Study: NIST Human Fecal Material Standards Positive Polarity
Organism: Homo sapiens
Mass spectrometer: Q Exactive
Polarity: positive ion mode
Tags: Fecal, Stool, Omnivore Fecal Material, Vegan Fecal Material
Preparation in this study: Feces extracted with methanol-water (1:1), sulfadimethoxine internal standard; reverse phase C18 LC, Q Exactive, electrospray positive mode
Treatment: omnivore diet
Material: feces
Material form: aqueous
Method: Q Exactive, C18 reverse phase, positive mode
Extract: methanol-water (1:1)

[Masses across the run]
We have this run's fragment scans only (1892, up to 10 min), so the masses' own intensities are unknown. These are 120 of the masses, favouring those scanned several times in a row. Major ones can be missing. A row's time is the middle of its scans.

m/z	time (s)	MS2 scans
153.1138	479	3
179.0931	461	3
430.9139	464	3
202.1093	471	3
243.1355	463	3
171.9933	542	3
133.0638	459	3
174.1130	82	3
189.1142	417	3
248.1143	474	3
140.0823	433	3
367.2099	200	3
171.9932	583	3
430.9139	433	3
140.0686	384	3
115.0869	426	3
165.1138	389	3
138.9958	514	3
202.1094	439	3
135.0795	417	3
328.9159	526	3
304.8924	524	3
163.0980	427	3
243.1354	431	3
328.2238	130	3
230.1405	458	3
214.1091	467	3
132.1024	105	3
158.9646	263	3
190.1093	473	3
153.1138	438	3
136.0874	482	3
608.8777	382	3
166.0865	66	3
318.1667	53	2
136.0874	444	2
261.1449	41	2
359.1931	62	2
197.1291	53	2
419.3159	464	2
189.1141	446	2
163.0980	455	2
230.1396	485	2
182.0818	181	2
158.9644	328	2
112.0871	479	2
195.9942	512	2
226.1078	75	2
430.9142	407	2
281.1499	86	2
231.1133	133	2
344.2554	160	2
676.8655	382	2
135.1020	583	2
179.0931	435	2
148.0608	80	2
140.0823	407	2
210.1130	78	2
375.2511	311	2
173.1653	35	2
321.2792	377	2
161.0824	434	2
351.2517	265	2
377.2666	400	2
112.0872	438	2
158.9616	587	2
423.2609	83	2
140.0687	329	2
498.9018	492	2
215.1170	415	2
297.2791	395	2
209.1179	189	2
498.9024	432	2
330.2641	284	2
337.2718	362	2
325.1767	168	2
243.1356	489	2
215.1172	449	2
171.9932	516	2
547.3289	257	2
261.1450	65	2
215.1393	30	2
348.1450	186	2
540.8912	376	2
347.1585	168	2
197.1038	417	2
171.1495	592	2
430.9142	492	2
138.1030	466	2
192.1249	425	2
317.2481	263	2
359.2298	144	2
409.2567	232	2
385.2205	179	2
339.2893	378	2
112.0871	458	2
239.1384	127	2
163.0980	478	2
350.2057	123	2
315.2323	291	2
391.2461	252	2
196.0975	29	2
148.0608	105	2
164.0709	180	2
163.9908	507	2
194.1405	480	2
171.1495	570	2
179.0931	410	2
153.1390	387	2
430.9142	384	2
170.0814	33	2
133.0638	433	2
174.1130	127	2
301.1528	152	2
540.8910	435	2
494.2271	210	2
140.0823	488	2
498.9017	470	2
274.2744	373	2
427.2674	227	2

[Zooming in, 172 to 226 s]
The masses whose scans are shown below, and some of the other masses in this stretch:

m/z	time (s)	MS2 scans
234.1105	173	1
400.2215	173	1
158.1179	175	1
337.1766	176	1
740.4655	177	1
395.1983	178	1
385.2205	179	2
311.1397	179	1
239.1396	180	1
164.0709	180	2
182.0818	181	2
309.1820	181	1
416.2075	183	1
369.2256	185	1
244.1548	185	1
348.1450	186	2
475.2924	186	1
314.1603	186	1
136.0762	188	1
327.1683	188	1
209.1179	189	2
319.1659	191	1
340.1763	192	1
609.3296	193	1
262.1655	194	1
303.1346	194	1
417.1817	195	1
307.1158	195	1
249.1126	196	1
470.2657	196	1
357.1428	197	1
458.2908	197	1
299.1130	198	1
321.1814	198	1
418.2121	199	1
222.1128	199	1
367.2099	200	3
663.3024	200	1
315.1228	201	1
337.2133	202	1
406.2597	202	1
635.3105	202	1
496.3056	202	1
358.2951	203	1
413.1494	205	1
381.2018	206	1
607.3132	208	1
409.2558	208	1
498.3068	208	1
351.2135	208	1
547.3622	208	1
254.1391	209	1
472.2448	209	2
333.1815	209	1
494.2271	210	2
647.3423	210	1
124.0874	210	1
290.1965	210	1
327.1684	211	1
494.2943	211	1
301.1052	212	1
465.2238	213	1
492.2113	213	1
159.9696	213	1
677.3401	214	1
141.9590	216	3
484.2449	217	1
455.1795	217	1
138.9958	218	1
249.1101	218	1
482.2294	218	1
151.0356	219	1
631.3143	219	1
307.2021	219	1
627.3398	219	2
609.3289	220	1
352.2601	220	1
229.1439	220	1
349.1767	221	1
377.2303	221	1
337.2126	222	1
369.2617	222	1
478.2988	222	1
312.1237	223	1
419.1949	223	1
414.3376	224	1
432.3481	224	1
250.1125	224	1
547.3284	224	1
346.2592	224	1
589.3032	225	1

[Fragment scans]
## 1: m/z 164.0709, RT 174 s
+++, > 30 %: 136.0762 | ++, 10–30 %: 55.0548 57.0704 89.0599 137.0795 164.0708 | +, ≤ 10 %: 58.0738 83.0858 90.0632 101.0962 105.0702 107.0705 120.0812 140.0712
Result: The ion is C9H10NO2+.
Peaks: 55.0548 C4H7+; 136.0762 C8H10NO+ (CO lost); 164.0708 C9H10NO2+ precursor

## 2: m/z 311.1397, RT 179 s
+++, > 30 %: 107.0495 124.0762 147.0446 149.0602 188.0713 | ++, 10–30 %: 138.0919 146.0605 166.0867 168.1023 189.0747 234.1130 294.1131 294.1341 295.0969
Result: Ion C18H19N2O3+, likely [M+H]+ of C18H18N2O3; structure open.
Ranked candidates for C18H18N2O3 [M+H]+: O=C(O)C(Cc1c[nH]c2ccccc12)NCc1ccc(O)cc1 0.10; O=C(O)C(Cc1c[nH]c2ccccc12)NCc1ccccc1O 0.03; something else 0.87
Peaks: 107.0495 C7H7O+; 124.0762 C7H10NO+; 138.0919 C8H12NO+; 146.0605 C9H8NO+; 147.0446 C9H7O2+; 149.0602 C9H9O2+; 166.0867 C9H12NO2+; 168.1023 C9H14NO2+; 188.0713 C11H10NO2+; 234.1130 C13H16NO3+ (C5H3N lost); 294.1131 C18H16NO3+ (NH3 lost)

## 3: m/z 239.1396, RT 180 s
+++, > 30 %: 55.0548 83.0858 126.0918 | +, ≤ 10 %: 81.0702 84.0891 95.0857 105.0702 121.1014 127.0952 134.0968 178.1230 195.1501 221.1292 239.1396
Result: The ion is C12H19N2O3+.
Peaks: 55.0548 C4H7+; 83.0858 C6H11+; 126.0918 C7H12NO+; 134.0968 C9H12N+; 195.1501 C11H19N2O+ (CO2 lost); 239.1396 C12H19N2O3+ precursor

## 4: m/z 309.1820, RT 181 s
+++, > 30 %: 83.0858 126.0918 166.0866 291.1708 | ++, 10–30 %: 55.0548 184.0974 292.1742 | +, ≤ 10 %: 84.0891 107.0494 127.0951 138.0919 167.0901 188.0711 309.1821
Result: Best ion formula, uncertain: C16H25N2O4+. This ion alone may not settle the call.
Peaks: 55.0548 C4H7+; 83.0858 C6H11+; 126.0918 C7H12NO+; 138.0919 C8H12NO+; 166.0866 C9H12NO2+; 184.0974 C9H14NO3+; 291.1708 C16H23N2O3+ (H2O lost); 309.1821 C16H25N2O4+ precursor

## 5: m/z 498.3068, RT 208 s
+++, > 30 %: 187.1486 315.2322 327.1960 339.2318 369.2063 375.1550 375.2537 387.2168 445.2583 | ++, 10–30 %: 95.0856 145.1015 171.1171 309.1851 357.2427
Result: Ion C26H44NO8+, likely [M+NH4]+ of C26H40O8; structure open.
Peaks: 95.0856 C7H11+; 145.1015 C11H13+; 171.1171 C13H15+; 187.1486 C14H19+; 315.2322 C21H31O2+; 339.2318 C23H31O2+; 357.2427 C23H33O3+; 369.2063 C23H29O4+; 375.2537 C23H35O4+; 387.2168 C23H31O5+; 445.2583 C26H37O6+ (2 H2O + NH3 lost)

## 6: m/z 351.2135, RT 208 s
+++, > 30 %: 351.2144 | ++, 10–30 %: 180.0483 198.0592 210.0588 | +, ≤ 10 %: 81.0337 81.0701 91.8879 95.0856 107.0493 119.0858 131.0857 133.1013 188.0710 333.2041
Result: Neutral losses: H2O to 333.2041. Low-mass fragments fit 133.1013 C10H13+, 131.0857 C10H11+, 119.0858 C9H11+, 107.0493 C7H7O+, 95.0856 C7H11+, 81.0701 C6H9+, 81.0337 C5H5O+.

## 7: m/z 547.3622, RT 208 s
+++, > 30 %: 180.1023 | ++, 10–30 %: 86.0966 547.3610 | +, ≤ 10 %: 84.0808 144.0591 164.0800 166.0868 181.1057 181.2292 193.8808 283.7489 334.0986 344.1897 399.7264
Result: Low-mass fragments fit 86.0966 C5H12N+, 84.0808 C5H10N+.

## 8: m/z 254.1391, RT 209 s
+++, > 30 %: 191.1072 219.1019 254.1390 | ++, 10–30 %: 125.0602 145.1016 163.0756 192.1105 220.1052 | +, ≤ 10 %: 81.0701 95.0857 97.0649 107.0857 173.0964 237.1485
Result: Tentatively Ibuprofen carboxy acid, CC(Cc1ccc(C(C)C(=O)O)cc1)C(=O)O (C13H16O4, [M+NH4]+).
Ranked candidates for C13H16O4 [M+NH4]+: Ibuprofen carboxy acid, CC(Cc1ccc(C(C)C(=O)O)cc1)C(=O)O 0.62; something else 0.38
Peaks: 81.0701 C6H9+; 95.0857 C7H11+; 107.0857 C8H11+; 125.0602 C7H9O2+; 145.1016 C11H13+; 163.0756 C10H11O2+ (C3H9NO2 lost); 173.0964 C12H13O+; 191.1072 C12H15O2+ (CH5NO2 lost); 219.1019 C13H15O3+ (H2O + NH3 lost); 254.1390 C13H20NO4+ precursor

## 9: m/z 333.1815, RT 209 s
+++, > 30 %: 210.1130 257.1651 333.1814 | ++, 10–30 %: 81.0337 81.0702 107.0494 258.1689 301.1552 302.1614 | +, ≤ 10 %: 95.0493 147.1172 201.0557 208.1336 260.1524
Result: Ion C18H25N2O4+, likely [M+H]+ of C18H24N2O4; structure open. This scan alone may not settle the call.
Peaks: 81.0337 C5H5O+; 81.0702 C6H9+; 95.0493 C6H7O+; 107.0494 C7H7O+; 147.1172 C11H15+; 201.0557 C12H9O3+; 208.1336 C12H18NO2+; 210.1130 C11H16NO3+; 257.1651 C16H21N2O+ (C2H4O3 lost); 301.1552 C17H21N2O3+ (CH4O lost); 333.1814 C18H25N2O4+ precursor

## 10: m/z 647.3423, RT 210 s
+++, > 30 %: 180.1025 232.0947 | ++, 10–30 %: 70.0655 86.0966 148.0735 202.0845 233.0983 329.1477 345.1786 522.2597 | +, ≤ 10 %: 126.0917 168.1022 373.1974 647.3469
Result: Best ion formula, uncertain: C34H48N4NaO7+. This scan alone may not settle the call.
Peaks: 70.0655 C4H8N+; 86.0966 C5H12N+; 126.0917 C7H12NO+; 148.0735 C7H11NNaO+; 168.1022 C9H14NO2+; 180.1025 C10H14NO2+; 202.0845 C10H13NNaO2+; 232.0947 C11H15NNaO3+; 373.1974 C17H29N2O7+; 647.3469 C34H48N4NaO7+ precursor

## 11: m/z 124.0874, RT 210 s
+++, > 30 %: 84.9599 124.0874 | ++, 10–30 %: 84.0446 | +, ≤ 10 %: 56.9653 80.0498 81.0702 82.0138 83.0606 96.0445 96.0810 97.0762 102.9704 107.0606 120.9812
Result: Best ion formula, uncertain: C6H10N3+. The call may need more than this one scan.

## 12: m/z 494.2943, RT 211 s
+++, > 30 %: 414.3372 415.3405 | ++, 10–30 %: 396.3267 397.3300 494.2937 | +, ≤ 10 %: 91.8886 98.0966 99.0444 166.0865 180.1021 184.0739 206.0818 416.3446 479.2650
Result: Ion C27H44NO5S+, likely [M+H]+ of C27H43NO5S; structure open.
Peaks: 396.3267 C27H42NO+ (H2O4S lost); 414.3372 C27H44NO2+ (SO3 lost); 494.2937 C27H44NO5S+ precursor

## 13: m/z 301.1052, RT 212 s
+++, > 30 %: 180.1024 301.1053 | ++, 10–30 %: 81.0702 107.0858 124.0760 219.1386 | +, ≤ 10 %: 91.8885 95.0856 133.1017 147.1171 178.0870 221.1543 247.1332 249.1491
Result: The ion is C15H18NaO5+. This ion alone may not settle the call. Much of the strong signal is not assigned to this ion.

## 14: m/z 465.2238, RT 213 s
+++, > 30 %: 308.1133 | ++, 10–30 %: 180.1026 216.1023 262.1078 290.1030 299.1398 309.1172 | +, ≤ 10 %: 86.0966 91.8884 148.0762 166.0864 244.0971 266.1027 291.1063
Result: Formula candidates: C23H33N2O8+, score 0.41.

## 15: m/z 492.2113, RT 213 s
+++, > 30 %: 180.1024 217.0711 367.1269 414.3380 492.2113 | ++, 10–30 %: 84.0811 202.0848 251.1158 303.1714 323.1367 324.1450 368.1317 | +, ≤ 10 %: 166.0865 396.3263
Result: Best ion formula, uncertain: C25H31N3NaO6+.
Peaks: 84.0811 C5H10N+; 166.0865 C9H12NO2+; 180.1024 C10H14NO2+; 202.0848 C10H13NNaO2+; 217.0711 C9H13O6+; 251.1158 C14H16N2NaO+; 323.1367 C17H20N2NaO3+; 324.1450 C16H22NO6+; 367.1269 C18H20N2NaO5+; 492.2113 C25H31N3NaO6+ precursor

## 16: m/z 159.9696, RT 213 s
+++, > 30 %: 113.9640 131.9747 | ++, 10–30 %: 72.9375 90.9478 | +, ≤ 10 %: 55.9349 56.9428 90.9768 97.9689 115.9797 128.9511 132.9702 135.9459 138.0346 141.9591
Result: Reads as inorganic or metal-containing ion.

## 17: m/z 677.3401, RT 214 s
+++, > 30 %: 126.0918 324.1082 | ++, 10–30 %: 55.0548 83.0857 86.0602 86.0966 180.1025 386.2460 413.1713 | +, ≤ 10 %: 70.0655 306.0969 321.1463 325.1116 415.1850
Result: Low-mass fragments fit 126.0918 C7H12NO+, 86.0966 C5H12N+, 86.0602 C4H8NO+, 83.0857 C6H11+, 70.0655 C4H8N+, 55.0548 C4H7+.

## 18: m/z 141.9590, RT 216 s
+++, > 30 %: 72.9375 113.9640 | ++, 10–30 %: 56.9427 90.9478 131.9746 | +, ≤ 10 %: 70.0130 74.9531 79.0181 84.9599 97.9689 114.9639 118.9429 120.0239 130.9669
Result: Reads as inorganic or metal-containing ion.

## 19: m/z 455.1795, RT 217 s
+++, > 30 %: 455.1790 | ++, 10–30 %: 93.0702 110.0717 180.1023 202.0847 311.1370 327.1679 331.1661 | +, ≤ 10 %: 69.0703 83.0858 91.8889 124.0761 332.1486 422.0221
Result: Ion C22H28N2NaO7+, likely [M+Na]+ of C22H28N2O7; structure open. This scan alone may not settle the call.
Peaks: 69.0703 C5H9+; 83.0858 C6H11+; 93.0702 C7H9+; 124.0761 C7H10NO+; 180.1023 C10H14NO2+; 202.0847 C10H13NNaO2+; 311.1370 C16H20N2NaO3+; 327.1679 C17H24N2NaO3+; 331.1661 C18H23N2O4+; 332.1486 C16H23NNaO5+; 455.1790 C22H28N2NaO7+ precursor

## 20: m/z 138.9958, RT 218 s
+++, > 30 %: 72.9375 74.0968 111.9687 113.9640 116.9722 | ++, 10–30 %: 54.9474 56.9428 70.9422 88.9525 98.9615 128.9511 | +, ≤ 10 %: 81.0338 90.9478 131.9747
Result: Reads as inorganic or metal-containing ion.

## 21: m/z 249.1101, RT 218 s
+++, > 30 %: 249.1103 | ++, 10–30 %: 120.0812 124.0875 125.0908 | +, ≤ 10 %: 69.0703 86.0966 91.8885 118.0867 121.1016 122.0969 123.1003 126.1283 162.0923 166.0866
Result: Low-mass fragments fit 124.0875 C6H10N3+, 121.1016 C9H13+, 120.0812 C8H10N+, 118.0867 C5H12NO2+, 86.0966 C5H12N+, 69.0703 C5H9+.

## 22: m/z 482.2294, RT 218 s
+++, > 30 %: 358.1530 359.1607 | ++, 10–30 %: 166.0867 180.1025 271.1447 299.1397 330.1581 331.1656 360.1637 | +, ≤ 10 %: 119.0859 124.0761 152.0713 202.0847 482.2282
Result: Ion C26H32N3O6+, likely [M+H]+ of C26H31N3O6; structure open. Class: Tetrapyrroles and derivatives.
Peaks: 119.0859 C9H11+; 124.0761 C7H10NO+; 152.0713 C8H10NO2+; 166.0867 C9H12NO2+; 180.1025 C10H14NO2+; 271.1447 C16H19N2O2+; 299.1397 C17H19N2O3+; 330.1581 C18H22N2O4+•; 331.1656 C18H23N2O4+; 358.1530 C19H22N2O5+•; 359.1607 C19H23N2O5+; 482.2282 C26H32N3O6+ precursor

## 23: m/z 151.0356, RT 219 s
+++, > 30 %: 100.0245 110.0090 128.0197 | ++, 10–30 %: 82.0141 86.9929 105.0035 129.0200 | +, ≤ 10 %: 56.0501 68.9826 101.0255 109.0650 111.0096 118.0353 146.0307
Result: Reads as magnesium adduct ion (MgC5H7N2O2+).

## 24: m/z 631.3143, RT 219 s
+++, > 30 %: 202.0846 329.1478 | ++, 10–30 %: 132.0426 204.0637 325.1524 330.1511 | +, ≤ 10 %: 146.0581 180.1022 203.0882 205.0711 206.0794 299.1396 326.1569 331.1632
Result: Best ion formula, uncertain: C33H44N4NaO7+.
Ranked candidates for C33H44N4O7 [M+Na]+: CCC1=C(C)C(Cc2[nH]c(Cc3[nH]c(CC4NC(=O)C(C)=C4CCO)c(C)c3CCC(=O)O)c(CCC(=O)O)c2C)NC1=O 0.25; something else 0.75
Peaks: 132.0426 C6H7NNaO+; 146.0581 C7H9NNaO+; 180.1022 C10H14NO2+; 202.0846 C10H13NNaO2+; 204.0637 C9H11NNaO3+; 206.0794 C9H13NNaO3+; 299.1396 C17H19N2O3+; 329.1478 C16H22N2NaO4+

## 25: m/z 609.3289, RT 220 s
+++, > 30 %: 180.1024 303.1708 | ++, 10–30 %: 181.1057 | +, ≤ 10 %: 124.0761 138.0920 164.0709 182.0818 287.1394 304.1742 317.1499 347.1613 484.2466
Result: Best ion formula, uncertain: C33H45N4O7+. Class: Tetrapyrroles and derivatives.
Peaks: 124.0761 C7H10NO+; 180.1024 C10H14NO2+; 303.1708 C17H23N2O3+

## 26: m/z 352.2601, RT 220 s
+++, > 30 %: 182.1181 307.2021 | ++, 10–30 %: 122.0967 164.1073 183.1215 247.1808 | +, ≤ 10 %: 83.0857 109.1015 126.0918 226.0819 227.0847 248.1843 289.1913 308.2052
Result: Best ion formula, uncertain: C19H34N3O3+.
Peaks: 122.0967 C8H12N+; 164.1073 C10H14NO+; 182.1181 C10H16NO2+; 247.1808 C15H23N2O+; 289.1913 C17H25N2O2+; 307.2021 C17H27N2O3+ (C2H7N lost)

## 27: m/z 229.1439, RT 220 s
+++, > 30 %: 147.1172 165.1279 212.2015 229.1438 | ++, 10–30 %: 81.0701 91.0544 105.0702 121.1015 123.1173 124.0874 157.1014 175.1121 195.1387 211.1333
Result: Neutral losses: H2O to 211.1333, 3 H2O to 175.1121, CH2O2 + H2O to 165.1279. Low-mass fragments fit 165.1279 C11H17O+, 124.0874 C6H10N3+, 123.1173 C9H15+, 121.1015 C9H13+, 81.0701 C6H9+.

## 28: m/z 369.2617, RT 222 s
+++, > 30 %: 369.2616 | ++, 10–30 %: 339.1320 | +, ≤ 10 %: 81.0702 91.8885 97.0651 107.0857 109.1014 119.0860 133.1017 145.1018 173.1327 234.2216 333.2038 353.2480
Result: Low-mass fragments fit 173.1327 C13H17+, 145.1018 C11H13+, 133.1017 C10H13+, 119.0860 C9H11+, 109.1014 C8H13+, 107.0857 C8H11+, 97.0651 C6H9O+, 81.0702 C6H9+.

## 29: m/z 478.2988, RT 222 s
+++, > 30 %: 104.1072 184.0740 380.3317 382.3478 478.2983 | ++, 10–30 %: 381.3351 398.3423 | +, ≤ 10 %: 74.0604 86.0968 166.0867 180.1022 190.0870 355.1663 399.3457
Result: Formula candidates: C27H44NO4S+, score 0.68. If C27H44NO4S+: peaks explained: 398.3423 C27H44NO+, 382.3478 C27H44N+, 380.3317 C27H42N+, 180.1022 C10H14NO2+, 166.0867 C9H12NO2+, 104.1072 C5H14NO+, 86.0968 C5H12N+. Neutral losses: SO3 to 398.3423.

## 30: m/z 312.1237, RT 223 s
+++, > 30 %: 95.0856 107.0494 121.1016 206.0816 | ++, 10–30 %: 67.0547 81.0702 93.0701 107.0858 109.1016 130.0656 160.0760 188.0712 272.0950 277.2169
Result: Ion C18H18NO4+, likely [M+H]+ of C18H17NO4; structure open.
Peaks: 67.0547 C5H7+; 81.0702 C6H9+; 93.0701 C7H9+; 95.0856 C7H11+; 107.0494 C7H7O+; 107.0858 C8H11+; 109.1016 C8H13+; 121.1016 C9H13+; 130.0656 C9H8N+; 160.0760 C10H10NO+; 188.0712 C11H10NO2+; 206.0816 C11H12NO3+

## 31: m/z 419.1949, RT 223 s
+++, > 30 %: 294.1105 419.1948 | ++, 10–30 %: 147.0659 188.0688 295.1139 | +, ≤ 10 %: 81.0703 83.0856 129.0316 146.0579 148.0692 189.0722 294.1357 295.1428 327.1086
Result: Best ion formula, uncertain: C23H28N2NaO4+.
Peaks: 147.0659 C6H11O4+; 188.0688 C9H11NNaO2+; 294.1105 C16H17NNaO3+; 295.1428 C16H20N2NaO2+; 419.1948 C23H28N2NaO4+ precursor

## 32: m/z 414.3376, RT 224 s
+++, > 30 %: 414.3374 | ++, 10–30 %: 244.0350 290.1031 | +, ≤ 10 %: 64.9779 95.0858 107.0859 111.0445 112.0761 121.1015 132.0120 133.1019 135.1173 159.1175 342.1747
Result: Best ion formula, uncertain: C27H44NO2+. This scan alone may not settle the call.
Ranked candidates for C27H43NO2 [M+H]+: CC(C)CCCC(C)C1CCC2C3CC(=O)C4=CC(=NO)CCC4(C)C3CCC12C 0.09; CC(C)CCCC(C)C1CCC2C3CC(=O)C4=CNC(=O)CCC4(C)C3CCC12C 0.05; CC(CN1CCCC(=O)C1)C1CCC2C3CC=C4CC(O)CCC4(C)C3CCC12C 0.03; CC1CN=C(C(C)C2CCC3C4CCC5CC(O)CCC5(C)C4CCC23C)C(=O)C1 0.03; something else 0.80
Peaks: 95.0858 C7H11+; 107.0859 C8H11+; 111.0445 C6H7O2+; 112.0761 C6H10NO+; 121.1015 C9H13+; 133.1019 C10H13+; 135.1173 C10H15+; 159.1175 C12H15+; 414.3374 C27H44NO2+ precursor

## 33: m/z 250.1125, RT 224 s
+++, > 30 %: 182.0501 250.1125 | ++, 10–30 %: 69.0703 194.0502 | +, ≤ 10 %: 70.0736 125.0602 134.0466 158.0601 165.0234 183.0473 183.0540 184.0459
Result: Tentatively N-(3-methylbut-2-enyl)-2-methylsulfanyl-7H-purin-6-amine, CSc1nc(NCC=C(C)C)c2[nH]cnc2n1 (C11H15N5S, [M+H]+).
Ranked candidates for C11H15N5S [M+H]+: N-(3-methylbut-2-enyl)-2-methylsulfanyl-7H-purin-6-amine, CSc1nc(NCC=C(C)C)c2[nH]cnc2n1 0.62; something else 0.38
Peaks: 69.0703 C5H9+; 182.0501 C6H8N5S+ (C5H8 lost); 194.0502 C7H8N5S+ (C4H8 lost); 250.1125 C11H16N5S+ precursor

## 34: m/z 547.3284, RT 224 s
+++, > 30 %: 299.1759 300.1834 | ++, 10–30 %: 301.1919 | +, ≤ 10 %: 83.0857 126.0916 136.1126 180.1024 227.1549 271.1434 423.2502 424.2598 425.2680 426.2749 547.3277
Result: Ion C32H43N4O4+, likely [M+H]+ of C32H42N4O4; structure open.
Peaks: 180.1024 C10H14NO2+; 299.1759 C18H23N2O2+; 300.1834 C18H24N2O2+•; 301.1919 C18H25N2O2+; 424.2598 C25H34N3O3+; 426.2749 C25H36N3O3+; 547.3277 C32H43N4O4+ precursor

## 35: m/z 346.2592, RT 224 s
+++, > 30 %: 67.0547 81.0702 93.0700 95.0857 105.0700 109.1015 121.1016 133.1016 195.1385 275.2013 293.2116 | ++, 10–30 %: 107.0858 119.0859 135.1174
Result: A weak lead: FA 18:2;O3, C18H32O5, [M+NH4]+.
Peaks: 67.0547 C5H7+; 81.0702 C6H9+; 93.0700 C7H9+; 95.0857 C7H11+; 105.0700 C8H9+; 107.0858 C8H11+; 109.1015 C8H13+; 119.0859 C9H11+; 121.1016 C9H13+; 133.1016 C10H13+; 135.1174 C10H15+; 275.2013 C18H27O2+; 293.2116 C18H29O3+ (2 H2O + NH3 lost)

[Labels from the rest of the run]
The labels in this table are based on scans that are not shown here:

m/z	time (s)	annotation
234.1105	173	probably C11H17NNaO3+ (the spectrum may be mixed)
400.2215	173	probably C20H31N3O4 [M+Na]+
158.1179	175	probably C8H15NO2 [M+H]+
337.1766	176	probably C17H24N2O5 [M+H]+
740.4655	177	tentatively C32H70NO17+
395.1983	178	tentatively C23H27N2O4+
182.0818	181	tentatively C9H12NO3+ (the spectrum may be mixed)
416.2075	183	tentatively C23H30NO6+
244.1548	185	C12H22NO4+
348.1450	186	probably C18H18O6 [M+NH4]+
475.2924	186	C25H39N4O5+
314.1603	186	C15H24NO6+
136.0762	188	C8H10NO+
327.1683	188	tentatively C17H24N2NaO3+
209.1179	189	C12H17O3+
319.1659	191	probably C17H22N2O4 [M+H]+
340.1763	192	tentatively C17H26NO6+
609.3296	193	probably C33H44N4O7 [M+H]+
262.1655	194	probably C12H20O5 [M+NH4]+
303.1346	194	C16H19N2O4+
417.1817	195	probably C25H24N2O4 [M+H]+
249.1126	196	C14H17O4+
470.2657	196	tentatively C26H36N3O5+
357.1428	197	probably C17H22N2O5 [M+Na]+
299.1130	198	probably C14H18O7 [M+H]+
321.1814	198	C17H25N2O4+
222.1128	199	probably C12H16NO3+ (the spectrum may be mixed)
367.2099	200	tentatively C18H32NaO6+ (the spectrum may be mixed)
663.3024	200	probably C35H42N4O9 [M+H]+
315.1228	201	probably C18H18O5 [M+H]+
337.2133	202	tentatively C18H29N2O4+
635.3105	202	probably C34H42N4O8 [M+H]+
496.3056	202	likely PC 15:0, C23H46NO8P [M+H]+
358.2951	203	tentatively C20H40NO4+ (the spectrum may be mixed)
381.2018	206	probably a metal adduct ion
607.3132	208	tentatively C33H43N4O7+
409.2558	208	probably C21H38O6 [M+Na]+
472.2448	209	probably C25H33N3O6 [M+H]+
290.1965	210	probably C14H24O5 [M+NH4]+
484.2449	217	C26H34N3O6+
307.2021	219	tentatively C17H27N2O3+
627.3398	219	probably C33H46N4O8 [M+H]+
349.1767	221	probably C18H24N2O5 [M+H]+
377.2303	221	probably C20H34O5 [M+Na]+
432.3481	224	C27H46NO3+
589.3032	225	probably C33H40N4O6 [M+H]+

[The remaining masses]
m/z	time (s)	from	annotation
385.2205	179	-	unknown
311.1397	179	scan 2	probably C18H18N2O3 [M+H]+
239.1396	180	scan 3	C12H19N2O3+
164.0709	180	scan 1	C9H10NO2+
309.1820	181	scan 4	tentatively C16H25N2O4+
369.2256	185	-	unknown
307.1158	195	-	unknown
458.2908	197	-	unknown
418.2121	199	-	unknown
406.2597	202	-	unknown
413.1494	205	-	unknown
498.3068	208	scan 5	probably C26H40O8 [M+NH4]+
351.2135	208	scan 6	unknown
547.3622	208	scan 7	unknown
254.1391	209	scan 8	tentatively Ibuprofen carboxy acid, C13H16O4 [M+NH4]+
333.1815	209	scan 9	probably C18H24N2O4 [M+H]+
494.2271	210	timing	probably [M+Na]+ of the molecule that gives 472.2448 (C25H33N3O6)
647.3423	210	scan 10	tentatively C34H48N4NaO7+
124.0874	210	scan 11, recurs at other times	tentatively C6H10N3+ (perhaps background, or a peak's tail)
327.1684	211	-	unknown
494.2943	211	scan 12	probably C27H43NO5S [M+H]+
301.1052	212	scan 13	probably C15H18NaO5+ (the spectrum may be mixed)
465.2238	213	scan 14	unknown
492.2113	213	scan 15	tentatively C25H31N3NaO6+
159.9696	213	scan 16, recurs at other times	probably an inorganic or metal-containing ion (perhaps background, or a peak's tail)
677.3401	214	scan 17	unknown
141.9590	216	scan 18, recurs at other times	probably an inorganic or metal-containing ion (perhaps background, or a peak's tail)
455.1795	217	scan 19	probably C22H28N2O7 [M+Na]+
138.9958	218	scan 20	probably an inorganic or metal-containing ion
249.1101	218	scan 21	unknown
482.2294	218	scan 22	probably C26H31N3O6 [M+H]+
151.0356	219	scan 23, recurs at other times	probably a magnesium adduct ion (perhaps background, or a peak's tail)
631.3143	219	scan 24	tentatively C33H44N4NaO7+
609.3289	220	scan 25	tentatively C33H45N4O7+
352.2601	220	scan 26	tentatively C19H34N3O3+
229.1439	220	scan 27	unknown
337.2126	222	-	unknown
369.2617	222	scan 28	unknown
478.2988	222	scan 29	unknown
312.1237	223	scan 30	probably C18H17NO4 [M+H]+
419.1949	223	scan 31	tentatively C23H28N2NaO4+
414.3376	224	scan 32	tentatively C27H44NO2+
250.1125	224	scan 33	tentatively N-(3-methylbut-2-enyl)-2-methylsulfanyl-7H-purin-6-amine, C11H15N5S [M+H]+
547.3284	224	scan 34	probably C32H42N4O4 [M+H]+
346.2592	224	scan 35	tentatively FA 18:2;O3, C18H32O5 [M+NH4]+

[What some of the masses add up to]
- At 209 s, 2 masses probably come from one molecule, C25H33N3O6: 472.2448 [M+H]+ and 494.2271 [M+Na]+.